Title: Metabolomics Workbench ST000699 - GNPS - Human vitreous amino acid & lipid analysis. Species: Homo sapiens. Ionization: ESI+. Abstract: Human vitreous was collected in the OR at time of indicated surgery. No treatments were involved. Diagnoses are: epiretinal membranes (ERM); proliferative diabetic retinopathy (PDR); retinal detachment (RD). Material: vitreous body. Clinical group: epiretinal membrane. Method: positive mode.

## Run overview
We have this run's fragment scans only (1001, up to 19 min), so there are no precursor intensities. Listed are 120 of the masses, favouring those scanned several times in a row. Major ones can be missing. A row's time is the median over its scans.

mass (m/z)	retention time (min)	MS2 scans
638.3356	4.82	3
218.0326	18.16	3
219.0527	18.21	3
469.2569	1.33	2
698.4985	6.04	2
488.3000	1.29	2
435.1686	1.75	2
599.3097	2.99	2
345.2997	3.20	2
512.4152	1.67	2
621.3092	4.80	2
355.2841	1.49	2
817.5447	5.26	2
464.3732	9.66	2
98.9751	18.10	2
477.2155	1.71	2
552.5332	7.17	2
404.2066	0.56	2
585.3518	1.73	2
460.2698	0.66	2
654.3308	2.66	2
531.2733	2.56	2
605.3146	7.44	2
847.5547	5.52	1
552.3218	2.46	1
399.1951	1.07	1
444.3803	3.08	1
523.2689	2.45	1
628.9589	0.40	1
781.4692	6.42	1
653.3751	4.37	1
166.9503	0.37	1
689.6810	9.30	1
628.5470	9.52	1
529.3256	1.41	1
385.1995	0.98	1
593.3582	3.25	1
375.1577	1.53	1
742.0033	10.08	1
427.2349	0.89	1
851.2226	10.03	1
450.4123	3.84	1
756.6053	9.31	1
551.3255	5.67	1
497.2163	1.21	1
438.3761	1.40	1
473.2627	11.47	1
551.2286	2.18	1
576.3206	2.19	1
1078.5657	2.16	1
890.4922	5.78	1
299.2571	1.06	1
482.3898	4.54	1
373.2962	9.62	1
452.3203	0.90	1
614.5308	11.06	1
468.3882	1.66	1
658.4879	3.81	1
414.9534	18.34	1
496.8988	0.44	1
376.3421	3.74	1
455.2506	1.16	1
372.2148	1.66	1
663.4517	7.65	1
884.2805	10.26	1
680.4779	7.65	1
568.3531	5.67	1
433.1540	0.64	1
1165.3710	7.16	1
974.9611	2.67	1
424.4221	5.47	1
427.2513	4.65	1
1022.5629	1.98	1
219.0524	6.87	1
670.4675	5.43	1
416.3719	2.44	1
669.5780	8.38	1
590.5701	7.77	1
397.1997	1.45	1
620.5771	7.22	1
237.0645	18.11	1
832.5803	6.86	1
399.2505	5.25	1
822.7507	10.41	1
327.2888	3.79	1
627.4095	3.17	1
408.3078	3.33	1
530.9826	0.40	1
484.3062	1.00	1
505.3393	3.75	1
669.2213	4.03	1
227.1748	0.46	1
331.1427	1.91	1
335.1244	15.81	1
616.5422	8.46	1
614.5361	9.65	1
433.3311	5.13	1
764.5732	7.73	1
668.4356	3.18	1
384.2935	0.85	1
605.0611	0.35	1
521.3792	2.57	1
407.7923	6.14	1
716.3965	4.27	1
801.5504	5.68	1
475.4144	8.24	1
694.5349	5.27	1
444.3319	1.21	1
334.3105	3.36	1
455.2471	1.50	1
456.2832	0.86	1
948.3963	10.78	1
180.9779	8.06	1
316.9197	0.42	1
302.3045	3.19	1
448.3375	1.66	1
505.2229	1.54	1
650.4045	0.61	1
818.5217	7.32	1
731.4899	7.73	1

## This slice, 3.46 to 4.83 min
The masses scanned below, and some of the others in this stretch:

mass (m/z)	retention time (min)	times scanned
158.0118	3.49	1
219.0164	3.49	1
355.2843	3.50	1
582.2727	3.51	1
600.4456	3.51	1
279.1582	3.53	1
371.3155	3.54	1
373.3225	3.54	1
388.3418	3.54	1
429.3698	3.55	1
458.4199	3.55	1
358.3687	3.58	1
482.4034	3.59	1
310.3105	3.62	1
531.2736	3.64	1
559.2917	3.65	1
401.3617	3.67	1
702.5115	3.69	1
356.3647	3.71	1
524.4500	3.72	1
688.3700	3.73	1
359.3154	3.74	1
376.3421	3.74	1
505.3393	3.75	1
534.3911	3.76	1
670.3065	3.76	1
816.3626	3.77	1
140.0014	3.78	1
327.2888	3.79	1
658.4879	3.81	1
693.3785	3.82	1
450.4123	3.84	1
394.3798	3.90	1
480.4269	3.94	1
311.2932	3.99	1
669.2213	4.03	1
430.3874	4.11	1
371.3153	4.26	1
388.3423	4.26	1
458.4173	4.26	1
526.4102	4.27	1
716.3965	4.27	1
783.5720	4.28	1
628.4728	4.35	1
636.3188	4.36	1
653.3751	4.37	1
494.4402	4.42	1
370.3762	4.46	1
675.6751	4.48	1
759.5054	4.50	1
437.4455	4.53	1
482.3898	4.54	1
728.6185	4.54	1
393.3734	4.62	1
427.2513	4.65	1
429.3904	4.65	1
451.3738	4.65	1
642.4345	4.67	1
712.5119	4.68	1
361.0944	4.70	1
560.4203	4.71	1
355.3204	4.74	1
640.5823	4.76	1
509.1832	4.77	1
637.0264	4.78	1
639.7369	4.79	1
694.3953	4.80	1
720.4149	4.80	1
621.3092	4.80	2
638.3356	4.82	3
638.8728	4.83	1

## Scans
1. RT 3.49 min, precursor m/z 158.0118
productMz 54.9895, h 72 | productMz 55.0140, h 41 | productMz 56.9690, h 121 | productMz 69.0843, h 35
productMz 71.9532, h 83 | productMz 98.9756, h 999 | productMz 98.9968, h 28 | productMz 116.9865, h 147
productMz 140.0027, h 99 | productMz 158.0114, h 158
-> Likely inorganic or metal-containing ion.

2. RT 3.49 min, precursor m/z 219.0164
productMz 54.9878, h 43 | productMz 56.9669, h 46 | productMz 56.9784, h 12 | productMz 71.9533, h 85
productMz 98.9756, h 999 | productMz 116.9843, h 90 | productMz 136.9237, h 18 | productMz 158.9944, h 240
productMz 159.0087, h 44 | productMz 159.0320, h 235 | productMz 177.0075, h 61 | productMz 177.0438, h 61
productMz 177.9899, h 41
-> Likely metal adduct ion.

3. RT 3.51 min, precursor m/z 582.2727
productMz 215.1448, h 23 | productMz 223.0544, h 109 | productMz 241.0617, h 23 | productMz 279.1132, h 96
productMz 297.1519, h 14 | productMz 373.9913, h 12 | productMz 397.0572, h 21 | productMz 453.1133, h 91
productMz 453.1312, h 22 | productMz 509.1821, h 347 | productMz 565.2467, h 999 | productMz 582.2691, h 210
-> Neutral losses: NH3 to 565.2467. Best ion formula, uncertain: C29H46NO7P2+.

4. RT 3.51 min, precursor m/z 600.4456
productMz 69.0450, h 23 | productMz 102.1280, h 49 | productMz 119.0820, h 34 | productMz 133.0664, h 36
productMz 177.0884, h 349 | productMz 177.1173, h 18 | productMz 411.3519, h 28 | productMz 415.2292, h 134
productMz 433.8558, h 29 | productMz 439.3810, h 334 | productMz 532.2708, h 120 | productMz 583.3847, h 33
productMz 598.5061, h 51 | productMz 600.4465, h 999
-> Low-mass fragments fit 102.1280 C6H16N+, 69.0450 C3H5N2+.

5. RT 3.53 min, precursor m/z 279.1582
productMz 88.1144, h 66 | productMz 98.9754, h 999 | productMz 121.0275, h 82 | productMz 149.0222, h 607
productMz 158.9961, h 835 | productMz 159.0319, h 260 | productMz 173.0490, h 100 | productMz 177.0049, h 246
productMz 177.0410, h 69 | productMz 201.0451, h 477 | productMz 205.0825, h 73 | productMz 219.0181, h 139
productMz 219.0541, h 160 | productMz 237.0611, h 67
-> Reads as calcium adduct ion (CaC10H27N2O4+).

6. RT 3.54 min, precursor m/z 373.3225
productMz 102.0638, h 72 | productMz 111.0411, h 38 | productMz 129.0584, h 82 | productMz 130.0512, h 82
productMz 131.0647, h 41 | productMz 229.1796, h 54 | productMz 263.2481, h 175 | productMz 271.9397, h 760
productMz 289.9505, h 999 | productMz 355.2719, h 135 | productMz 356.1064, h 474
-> Best ion formula, uncertain: C22H43O4+. The selected precursor is its M+2 isotope peak.

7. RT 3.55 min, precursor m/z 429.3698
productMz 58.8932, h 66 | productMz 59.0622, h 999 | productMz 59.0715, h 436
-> Best ion formula, uncertain: C24H49N2O4+. This ion alone may not settle the call.

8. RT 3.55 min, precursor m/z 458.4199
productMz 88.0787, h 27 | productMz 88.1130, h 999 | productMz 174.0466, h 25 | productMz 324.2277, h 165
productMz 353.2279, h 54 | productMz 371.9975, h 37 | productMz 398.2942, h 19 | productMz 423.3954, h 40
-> Low-mass fragments fit 88.1130 C5H14N+. Formula candidates: C27H56NO4+ 0.40.

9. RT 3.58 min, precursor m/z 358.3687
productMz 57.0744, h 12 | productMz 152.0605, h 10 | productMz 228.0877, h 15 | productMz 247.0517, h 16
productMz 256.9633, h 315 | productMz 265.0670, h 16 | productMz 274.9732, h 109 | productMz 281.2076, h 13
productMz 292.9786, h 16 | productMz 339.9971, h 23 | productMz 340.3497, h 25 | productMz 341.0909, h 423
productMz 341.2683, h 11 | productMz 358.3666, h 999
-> Best ion formula, uncertain: C22H48NO2+.

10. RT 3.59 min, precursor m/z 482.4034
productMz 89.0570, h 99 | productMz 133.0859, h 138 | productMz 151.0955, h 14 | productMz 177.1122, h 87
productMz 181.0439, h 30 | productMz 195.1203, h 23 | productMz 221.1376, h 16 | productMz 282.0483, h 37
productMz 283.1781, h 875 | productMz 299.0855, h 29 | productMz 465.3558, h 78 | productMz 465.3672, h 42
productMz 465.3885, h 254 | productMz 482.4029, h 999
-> The ion is C25H56NO7+. This scan alone may not settle the call.

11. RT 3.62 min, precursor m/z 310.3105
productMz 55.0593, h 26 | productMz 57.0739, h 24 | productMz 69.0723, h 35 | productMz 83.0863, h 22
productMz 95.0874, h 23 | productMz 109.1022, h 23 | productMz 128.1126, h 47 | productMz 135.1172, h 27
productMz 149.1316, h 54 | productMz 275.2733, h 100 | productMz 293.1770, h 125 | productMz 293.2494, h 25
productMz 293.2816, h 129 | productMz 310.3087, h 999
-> Neutral losses: H2O + NH3 to 275.2733. Assigned product ions: 293.2816 C20H37O+, 275.2733 C20H35+, 149.1316 C11H17+, 135.1172 C10H15+, 109.1022 C8H13+, 83.0863 C6H11+. Probably FA 20:1 amide, C20H39NO, as [M+H]+.

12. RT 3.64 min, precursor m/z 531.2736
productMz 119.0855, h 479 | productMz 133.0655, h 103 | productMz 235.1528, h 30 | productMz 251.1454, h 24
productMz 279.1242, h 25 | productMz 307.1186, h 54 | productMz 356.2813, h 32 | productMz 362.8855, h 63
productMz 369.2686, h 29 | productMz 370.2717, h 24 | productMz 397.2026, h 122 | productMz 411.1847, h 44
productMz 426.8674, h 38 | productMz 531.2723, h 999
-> Best ion formula, uncertain: C33H39O6+. This ion alone may not settle the call.

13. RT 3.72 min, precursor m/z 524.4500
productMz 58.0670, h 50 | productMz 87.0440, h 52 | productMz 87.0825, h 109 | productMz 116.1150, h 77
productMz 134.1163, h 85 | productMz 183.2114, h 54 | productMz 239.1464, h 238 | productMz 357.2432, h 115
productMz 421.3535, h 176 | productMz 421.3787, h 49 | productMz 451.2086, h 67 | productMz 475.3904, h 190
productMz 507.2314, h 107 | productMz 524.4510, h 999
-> Low-mass fragments fit 134.1163 C6H16NO2+, 87.0440 C4H7O2+.

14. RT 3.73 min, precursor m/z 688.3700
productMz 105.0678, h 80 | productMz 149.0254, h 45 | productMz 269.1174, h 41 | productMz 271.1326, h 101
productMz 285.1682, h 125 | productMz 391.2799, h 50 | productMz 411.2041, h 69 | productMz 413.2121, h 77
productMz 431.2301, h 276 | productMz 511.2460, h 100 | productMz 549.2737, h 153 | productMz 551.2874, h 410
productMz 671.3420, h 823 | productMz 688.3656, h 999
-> Neutral losses: NH3 to 671.3420. Formula candidates: C32H59NNaO11S+ 0.24.

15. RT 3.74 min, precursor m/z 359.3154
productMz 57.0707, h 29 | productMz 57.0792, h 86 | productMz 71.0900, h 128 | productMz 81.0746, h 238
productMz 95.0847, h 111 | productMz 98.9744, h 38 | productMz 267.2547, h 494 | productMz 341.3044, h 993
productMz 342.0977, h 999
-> Neutral losses: H2O to 341.3044. The ion is C21H43O4+.

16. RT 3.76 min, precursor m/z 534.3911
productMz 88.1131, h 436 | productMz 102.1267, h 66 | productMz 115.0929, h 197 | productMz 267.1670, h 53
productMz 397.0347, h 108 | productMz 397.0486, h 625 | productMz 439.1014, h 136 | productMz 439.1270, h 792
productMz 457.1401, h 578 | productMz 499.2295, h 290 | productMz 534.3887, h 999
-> Low-mass fragments fit 102.1267 C6H16N+, 88.1131 C5H14N+.

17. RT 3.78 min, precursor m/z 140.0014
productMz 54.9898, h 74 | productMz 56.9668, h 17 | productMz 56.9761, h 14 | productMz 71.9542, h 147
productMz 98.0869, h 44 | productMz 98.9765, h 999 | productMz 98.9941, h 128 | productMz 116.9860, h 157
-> Likely inorganic or metal-containing ion.

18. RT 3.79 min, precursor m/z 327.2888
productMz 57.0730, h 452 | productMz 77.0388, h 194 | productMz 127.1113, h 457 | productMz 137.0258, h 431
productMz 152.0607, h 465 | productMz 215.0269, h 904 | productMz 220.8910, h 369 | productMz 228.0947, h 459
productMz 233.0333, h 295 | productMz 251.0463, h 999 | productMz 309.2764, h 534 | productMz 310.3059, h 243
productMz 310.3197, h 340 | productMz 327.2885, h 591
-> Best ion formula, uncertain: C20H39O3+. This spectrum alone may not be enough to confirm it.

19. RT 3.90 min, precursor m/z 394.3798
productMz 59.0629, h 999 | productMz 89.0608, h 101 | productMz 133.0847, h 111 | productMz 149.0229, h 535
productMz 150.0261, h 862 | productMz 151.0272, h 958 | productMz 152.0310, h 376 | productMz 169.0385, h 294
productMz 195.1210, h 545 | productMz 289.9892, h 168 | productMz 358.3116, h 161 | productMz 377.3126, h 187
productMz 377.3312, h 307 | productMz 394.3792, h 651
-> Low-mass fragments fit 89.0608 C4H9O2+.

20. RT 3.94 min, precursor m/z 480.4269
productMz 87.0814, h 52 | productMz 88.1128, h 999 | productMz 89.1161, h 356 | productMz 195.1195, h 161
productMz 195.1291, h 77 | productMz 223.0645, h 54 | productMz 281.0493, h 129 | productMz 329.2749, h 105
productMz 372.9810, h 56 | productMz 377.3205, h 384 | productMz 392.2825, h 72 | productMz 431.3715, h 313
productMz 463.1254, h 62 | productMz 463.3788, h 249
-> Low-mass fragments fit 88.1128 C5H14N+, 87.0814 C5H11O+.

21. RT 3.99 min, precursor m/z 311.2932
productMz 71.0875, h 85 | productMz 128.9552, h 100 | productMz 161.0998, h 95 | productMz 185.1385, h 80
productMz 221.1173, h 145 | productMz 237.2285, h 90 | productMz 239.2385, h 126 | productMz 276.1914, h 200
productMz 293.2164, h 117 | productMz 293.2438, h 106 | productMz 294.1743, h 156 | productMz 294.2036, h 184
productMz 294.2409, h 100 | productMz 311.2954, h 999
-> Best ion formula, uncertain: C20H39O2+.

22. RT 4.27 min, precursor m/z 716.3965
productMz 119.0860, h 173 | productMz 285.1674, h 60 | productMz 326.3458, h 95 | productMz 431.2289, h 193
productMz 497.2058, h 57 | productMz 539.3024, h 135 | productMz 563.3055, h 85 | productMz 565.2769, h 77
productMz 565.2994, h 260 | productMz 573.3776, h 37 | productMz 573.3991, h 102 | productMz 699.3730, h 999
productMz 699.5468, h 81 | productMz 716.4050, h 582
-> Neutral losses: NH3 to 699.3730. Low-mass fragments fit 119.0860 C9H11+. Formula candidates: C34H58N3O13+ 0.15; C32H63NO14P+ 0.11.

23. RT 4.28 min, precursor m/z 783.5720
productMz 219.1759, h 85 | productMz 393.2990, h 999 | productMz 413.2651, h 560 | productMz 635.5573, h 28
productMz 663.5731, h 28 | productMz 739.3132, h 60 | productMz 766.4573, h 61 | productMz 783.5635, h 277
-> Fragments: 413.2651 C24H38NaO4+, 219.1759 C15H23O+. Likely formula C46H80O8 ([M+Na]+, ion C46H80NaO8+).
Possible structures for C46H80O8 [M+Na]+ (probability): CC(CCC(=O)O)C1CCC2C3C(O)CC4CC(OC(=O)CCCCCCCCCCCCCCCCCCCCC(=O)O)CCC4(C)C3CC(O)C12C (in silico): 13%; something else: 87%

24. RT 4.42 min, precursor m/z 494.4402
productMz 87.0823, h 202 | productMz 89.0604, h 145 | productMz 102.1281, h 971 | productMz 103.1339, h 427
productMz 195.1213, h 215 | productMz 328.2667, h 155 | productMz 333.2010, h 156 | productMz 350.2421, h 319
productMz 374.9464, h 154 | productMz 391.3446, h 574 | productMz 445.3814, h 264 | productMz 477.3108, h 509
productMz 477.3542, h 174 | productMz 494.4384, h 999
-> Low-mass fragments fit 102.1281 C6H16N+, 89.0604 C4H9O2+.

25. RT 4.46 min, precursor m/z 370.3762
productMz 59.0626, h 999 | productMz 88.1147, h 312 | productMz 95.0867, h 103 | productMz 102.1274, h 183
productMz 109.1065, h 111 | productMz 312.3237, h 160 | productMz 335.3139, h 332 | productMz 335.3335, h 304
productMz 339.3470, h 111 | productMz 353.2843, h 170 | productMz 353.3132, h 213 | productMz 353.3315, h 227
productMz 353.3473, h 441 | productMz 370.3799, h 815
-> Low-mass fragments fit 102.1274 C6H16N+, 95.0867 C7H11+.

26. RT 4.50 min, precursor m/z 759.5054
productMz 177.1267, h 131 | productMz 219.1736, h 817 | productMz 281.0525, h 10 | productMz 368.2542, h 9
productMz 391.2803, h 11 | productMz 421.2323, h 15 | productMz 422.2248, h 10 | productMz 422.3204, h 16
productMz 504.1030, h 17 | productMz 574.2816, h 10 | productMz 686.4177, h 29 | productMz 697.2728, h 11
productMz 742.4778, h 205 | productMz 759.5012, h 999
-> Neutral losses: NH3 to 742.4778. Formula candidates: C45H67N4O6+ 0.17; C38H71N4O11+ 0.09.

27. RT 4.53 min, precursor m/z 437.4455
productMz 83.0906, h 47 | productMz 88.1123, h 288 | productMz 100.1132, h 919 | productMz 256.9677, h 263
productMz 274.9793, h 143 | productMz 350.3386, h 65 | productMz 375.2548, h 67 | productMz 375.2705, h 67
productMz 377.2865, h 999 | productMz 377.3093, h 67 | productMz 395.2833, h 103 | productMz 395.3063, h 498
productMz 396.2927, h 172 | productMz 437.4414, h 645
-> Best ion formula, uncertain: C28H57N2O+. This scan alone may not settle the call.

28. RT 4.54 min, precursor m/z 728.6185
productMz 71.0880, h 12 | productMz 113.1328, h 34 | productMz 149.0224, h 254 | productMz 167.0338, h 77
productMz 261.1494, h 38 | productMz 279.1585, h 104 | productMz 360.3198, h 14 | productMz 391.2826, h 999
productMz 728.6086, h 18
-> Formula candidates: C46H82NO5+ 0.58. Under C46H82NO5+: assigned product ions: 391.2826 C24H39O4+, 279.1585 C16H23O4+, 167.0338 C8H7O4+, 149.0224 C8H5O3+.

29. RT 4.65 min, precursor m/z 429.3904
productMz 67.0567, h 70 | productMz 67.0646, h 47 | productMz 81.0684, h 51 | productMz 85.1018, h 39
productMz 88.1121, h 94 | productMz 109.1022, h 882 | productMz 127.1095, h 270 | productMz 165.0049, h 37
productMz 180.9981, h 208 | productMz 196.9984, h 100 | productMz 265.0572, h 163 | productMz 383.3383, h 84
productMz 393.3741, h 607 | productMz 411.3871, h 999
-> Low-mass fragments fit 109.1022 C8H13+, 88.1121 C5H14N+. Formula candidates: C26H53O4+ 0.36.

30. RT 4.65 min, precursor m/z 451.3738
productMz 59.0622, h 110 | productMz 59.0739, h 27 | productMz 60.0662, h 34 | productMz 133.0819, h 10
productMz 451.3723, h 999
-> The ion is C26H52NaO4+. This ion alone may not settle the call.

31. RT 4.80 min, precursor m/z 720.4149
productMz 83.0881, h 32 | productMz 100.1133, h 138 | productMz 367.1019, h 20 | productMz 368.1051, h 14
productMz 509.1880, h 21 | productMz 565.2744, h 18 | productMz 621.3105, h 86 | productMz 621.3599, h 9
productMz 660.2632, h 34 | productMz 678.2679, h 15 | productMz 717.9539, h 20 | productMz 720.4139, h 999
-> Low-mass fragments fit 100.1133 C6H14N+. Formula candidates: C35H62NO14+ 0.16.

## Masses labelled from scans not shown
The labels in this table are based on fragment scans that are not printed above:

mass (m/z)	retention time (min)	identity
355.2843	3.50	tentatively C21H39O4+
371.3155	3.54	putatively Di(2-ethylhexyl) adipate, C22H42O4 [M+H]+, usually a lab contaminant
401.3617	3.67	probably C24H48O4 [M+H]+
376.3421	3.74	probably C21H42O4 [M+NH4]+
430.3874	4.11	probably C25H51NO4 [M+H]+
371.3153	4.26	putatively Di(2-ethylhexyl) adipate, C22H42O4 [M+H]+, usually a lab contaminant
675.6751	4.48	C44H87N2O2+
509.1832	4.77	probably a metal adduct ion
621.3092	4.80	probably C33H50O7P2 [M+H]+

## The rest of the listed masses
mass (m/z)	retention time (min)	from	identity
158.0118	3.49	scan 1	probably an inorganic or metal-containing ion
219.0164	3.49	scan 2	probably a metal adduct ion
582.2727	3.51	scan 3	tentatively C29H46NO7P2+
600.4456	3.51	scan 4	unknown
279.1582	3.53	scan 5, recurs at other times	probably a calcium adduct ion (perhaps background, or a peak's tail)
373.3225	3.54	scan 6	perhaps an isotope peak of C22H43O4+
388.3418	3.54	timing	probably [M+NH4]+ of the molecule that gives 371.3155 (putatively Di(2-ethylhexyl) adipate), usually a lab contaminant
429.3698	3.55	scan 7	tentatively C24H49N2O4+
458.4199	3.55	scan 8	unknown
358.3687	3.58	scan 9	tentatively C22H48NO2+
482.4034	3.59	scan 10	probably C25H56NO7+
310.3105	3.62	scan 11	likely FA 20:1 amide, C20H39NO [M+H]+
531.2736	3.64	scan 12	tentatively C33H39O6+
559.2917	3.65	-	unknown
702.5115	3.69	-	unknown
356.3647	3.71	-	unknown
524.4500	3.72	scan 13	unknown
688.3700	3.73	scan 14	unknown
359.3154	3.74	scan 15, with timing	probably [M+H]+ of the molecule that gives 376.3421 (C21H42O4)
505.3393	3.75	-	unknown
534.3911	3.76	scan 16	unknown
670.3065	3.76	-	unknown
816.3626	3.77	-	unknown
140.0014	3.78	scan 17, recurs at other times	probably an inorganic or metal-containing ion (perhaps background, or a peak's tail)
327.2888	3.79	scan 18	tentatively C20H39O3+
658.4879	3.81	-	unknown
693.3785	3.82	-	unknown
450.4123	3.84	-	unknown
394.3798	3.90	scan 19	unknown
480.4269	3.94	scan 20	unknown
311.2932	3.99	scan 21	tentatively C20H39O2+
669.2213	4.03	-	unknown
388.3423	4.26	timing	probably [M+NH4]+ of the molecule that gives 371.3153 (putatively Di(2-ethylhexyl) adipate), usually a lab contaminant
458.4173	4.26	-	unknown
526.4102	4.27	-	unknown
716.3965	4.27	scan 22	unknown
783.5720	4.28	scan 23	probably C46H80O8 [M+Na]+
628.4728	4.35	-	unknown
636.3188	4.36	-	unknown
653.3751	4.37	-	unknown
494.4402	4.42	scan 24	unknown
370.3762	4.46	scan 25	unknown
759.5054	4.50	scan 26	unknown
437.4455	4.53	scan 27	tentatively C28H57N2O+
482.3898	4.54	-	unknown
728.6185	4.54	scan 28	unknown
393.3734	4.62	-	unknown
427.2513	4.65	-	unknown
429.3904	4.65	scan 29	unknown
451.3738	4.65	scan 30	probably C26H52NaO4+
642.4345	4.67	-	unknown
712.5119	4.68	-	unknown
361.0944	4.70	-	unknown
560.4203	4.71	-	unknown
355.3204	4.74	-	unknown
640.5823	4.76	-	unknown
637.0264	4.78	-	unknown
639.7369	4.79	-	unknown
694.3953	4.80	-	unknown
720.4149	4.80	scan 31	unknown
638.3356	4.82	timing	probably [M+NH4]+ of the molecule that gives 621.3092 (C33H50O7P2)
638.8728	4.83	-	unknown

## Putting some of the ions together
- At 3.54 min, 2 masses probably come from one molecule, putatively Di(2-ethylhexyl) adipate (C22H42O4), usually a lab contaminant: 371.3155 [M+H]+ and 388.3418 [M+NH4]+.
- At 3.74 min, 2 masses probably come from one molecule, C21H42O4: 376.3421 [M+NH4]+ and 359.3154 [M+H]+.
- At 4.26 min, 2 masses probably come from one molecule, putatively Di(2-ethylhexyl) adipate (C22H42O4), usually a lab contaminant: 371.3153 [M+H]+ and 388.3423 [M+NH4]+.
- At 4.80 min, 2 masses probably come from one molecule, C33H50O7P2: 621.3092 [M+H]+ and 638.3356 [M+NH4]+.